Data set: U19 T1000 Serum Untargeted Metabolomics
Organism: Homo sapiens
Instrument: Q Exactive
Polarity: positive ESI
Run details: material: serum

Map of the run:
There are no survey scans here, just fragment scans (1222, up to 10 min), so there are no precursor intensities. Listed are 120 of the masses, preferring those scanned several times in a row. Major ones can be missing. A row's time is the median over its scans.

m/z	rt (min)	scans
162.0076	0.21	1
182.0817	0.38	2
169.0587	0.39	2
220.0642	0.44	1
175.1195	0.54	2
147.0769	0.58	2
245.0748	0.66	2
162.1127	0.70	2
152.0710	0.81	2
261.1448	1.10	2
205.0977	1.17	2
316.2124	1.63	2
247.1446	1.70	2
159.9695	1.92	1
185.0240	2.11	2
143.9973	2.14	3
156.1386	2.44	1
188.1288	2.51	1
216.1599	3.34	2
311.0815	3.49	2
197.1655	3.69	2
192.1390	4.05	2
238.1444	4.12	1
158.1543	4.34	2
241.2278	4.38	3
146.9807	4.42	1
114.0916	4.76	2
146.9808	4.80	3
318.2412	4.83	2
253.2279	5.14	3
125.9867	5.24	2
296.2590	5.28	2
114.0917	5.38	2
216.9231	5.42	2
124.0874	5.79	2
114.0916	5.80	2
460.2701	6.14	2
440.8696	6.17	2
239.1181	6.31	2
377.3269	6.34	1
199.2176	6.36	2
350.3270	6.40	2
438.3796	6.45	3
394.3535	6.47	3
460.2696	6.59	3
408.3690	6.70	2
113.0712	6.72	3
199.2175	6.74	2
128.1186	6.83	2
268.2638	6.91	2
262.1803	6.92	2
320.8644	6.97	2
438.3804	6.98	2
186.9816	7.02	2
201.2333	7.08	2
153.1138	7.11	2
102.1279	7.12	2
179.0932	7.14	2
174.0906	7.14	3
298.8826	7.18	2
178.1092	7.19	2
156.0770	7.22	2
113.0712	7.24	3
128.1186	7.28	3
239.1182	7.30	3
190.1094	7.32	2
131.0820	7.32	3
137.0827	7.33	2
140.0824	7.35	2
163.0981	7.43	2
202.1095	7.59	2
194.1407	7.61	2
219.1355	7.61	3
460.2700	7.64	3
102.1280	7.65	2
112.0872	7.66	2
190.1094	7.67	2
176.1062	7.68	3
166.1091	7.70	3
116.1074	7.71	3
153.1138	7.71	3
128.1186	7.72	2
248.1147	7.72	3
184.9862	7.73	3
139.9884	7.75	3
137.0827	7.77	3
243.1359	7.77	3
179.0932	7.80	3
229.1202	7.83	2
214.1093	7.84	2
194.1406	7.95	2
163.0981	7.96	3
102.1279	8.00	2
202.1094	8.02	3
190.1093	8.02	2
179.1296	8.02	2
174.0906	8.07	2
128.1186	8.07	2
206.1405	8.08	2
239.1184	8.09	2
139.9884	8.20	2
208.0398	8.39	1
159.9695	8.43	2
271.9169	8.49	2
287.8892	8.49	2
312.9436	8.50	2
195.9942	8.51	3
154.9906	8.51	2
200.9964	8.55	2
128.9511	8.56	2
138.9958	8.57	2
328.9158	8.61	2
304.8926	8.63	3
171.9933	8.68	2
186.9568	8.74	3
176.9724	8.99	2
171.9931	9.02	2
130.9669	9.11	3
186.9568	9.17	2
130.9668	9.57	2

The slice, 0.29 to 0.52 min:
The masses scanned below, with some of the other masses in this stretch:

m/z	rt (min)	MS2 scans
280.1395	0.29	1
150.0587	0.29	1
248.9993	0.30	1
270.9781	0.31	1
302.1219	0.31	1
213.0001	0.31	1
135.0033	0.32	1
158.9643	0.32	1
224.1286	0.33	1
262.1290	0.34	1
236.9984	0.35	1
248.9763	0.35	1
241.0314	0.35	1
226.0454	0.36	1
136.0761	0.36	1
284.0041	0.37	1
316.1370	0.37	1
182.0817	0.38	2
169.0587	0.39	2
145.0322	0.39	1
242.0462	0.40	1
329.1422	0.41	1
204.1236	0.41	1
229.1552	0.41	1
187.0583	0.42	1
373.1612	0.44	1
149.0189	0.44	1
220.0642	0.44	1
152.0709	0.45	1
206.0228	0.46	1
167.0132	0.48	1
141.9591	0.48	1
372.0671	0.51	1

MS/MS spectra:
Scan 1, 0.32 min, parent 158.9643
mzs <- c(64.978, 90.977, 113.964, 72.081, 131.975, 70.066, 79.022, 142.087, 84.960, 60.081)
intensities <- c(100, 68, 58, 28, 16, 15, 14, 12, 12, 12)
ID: Likely salt cluster ion. A better scan would help confirm this. (p = 0.78)

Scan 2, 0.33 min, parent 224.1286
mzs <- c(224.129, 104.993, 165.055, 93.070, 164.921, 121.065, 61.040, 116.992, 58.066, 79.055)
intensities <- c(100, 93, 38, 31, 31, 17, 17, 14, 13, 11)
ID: Tentative composition C12H18NO3+.

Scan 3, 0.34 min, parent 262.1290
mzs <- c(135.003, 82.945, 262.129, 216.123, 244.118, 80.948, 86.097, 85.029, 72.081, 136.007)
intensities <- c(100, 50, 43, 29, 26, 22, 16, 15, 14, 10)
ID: Tentative composition C11H20NO6+. Much of the strong signal is not assigned to this ion.

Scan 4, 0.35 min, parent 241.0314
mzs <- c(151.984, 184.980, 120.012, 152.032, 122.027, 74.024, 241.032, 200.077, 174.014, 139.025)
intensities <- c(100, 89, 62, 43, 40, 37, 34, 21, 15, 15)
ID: [M+H]+ of C6H12N2O4S2, probably Cystine, NC(CSSCC(N)C(=O)O)C(=O)O. (p = 0.87). Likely class: Carboxylic acids and derivatives.
Peaks: m/z 241.032 precursor | m/z 151.984 C3H6NO2S2+ | m/z 139.025 C4H11OS2+ | m/z 122.027 C3H8NO2S+ | m/z 120.012 C3H6NO2S+ | m/z 74.024 C2H4NO2+
Chance of each structure for C6H12N2O4S2 [M+H]+: 87% Cystine, NC(CSSCC(N)C(=O)O)C(=O)O | 13% other

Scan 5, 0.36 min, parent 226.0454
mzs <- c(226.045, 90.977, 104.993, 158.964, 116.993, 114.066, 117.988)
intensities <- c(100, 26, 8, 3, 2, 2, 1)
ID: Likely inorganic or metal-containing ion. (p = 0.80)

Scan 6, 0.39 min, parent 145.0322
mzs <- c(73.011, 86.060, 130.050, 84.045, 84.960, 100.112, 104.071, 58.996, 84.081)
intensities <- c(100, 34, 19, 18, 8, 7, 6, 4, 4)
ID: Composition C6H9O2S+; not identified further. A better scan would help confirm this. (p = 0.97).
Peaks: m/z 73.011 C3H5S+
Chance of each structure for C6H8O2S [M+H]+: 6% O=C1CCSCCC1=O (in silico) | 4% prop-2-enylsulfanyl prop-2-enoate, C=CCSOC(=O)C=C | 90% other

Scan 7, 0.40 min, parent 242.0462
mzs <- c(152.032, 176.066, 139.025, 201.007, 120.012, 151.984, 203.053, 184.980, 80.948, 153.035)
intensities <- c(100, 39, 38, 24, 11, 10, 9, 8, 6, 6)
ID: Ion C8H13NNaO4S+, likely [M+Na]+ of C8H13NO4S; structure open. (p = 0.70). Likely class: Carboxylic acids and derivatives.
Peaks: m/z 152.032 C5H7NNaO3+ | m/z 120.012 C3H6NO2S+
Chance of each structure for C8H13NO4S [M+Na]+: 12% N-acetylalliin, C=CCS(=O)CC(NC(C)=O)C(=O)O | 88% other

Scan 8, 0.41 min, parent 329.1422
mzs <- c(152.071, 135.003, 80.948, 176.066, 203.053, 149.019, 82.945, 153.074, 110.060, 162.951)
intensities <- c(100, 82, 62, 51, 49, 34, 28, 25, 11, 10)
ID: Fragments with one fitting formula: 110.060 C6H8NO+.

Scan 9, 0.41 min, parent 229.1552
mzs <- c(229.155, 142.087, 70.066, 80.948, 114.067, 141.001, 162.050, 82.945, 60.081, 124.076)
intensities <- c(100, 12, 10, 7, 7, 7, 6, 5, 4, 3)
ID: Composition C11H21N2O3+; not identified further. A better scan would help confirm this.

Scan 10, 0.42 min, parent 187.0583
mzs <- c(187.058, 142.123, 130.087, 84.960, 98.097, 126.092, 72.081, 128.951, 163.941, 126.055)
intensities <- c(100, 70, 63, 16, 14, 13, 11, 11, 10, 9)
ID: Tentative composition C6H12NaO5+. This ion alone may not settle the call. Much of the strong signal is not assigned to this ion.

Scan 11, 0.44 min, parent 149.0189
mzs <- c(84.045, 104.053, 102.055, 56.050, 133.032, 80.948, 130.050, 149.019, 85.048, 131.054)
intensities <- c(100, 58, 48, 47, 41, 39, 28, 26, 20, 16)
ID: No annotation.

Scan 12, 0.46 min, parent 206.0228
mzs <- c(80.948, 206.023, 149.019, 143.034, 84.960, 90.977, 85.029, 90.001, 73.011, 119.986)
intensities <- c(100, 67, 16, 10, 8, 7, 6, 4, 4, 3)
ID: Fragments with one fitting formula: 143.034 C6H7O4+, 85.029 C4H5O2+.

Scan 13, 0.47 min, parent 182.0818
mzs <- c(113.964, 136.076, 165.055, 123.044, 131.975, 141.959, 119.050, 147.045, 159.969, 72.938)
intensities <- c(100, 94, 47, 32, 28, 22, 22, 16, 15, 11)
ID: Composition C9H12NO3+; not identified further. (p = 1.00). Likely class: Carboxylic acids and derivatives.
Peaks: m/z 165.055 C9H9O3+ | m/z 147.045 C9H7O2+ | m/z 136.076 C8H10NO+ | m/z 123.044 C7H7O2+ | m/z 119.050 C8H7O+

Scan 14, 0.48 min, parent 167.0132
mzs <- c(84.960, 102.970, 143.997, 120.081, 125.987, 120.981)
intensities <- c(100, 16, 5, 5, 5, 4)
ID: Likely inorganic or metal-containing ion. (p = 0.80)

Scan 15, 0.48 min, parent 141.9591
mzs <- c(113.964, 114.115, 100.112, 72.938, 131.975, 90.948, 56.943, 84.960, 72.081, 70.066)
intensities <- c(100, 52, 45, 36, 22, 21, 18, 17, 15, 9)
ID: Likely inorganic or metal-containing ion. (p = 0.80)

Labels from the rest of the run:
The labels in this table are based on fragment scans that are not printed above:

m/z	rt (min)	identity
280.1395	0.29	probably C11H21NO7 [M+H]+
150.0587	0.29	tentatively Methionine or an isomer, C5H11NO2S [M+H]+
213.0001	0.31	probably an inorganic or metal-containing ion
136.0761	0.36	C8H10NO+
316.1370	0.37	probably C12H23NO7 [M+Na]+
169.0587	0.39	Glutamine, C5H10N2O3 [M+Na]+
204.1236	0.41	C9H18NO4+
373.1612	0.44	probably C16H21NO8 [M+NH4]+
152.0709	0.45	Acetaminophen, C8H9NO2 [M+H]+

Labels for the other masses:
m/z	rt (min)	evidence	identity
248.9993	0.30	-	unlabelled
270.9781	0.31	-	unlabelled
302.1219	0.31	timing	probably [M+Na]+ of the molecule that gives 280.1395 (C11H21NO7)
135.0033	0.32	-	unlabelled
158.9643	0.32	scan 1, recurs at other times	probably a salt cluster ion (perhaps background, or a peak's tail)
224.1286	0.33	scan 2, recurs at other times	tentatively C12H18NO3+ (perhaps background, or a peak's tail)
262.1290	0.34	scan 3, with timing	probably [M+H-H2O]+ of the molecule that gives 280.1395 (C11H21NO7)
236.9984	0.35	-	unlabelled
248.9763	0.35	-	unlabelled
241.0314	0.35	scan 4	likely Cystine, C6H12N2O4S2 [M+H]+
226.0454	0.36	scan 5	probably an inorganic or metal-containing ion
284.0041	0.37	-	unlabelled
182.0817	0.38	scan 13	C9H12NO3+
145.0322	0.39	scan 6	probably C6H9O2S+
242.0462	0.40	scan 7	probably C8H13NO4S [M+Na]+
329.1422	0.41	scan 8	unlabelled
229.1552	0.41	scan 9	probably C11H21N2O3+
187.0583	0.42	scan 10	tentatively C6H12NaO5+ (the spectrum may be mixed)
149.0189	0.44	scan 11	unlabelled
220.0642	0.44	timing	probably [M+H]+ of the molecule that gives 242.0462 (C8H13NO4S)
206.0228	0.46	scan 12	unlabelled
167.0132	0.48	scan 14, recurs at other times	probably an inorganic or metal-containing ion (perhaps background, or a peak's tail)
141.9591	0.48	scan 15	probably an inorganic or metal-containing ion
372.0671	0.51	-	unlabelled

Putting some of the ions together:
- At 0.29 min, 3 masses probably come from one molecule, C11H21NO7: 280.1395 [M+H]+, 302.1219 [M+Na]+ and 262.1290 [M+H-H2O]+.
- At 0.40 min, 2 masses probably come from one molecule, C8H13NO4S: 242.0462 [M+Na]+ and 220.0642 [M+H]+.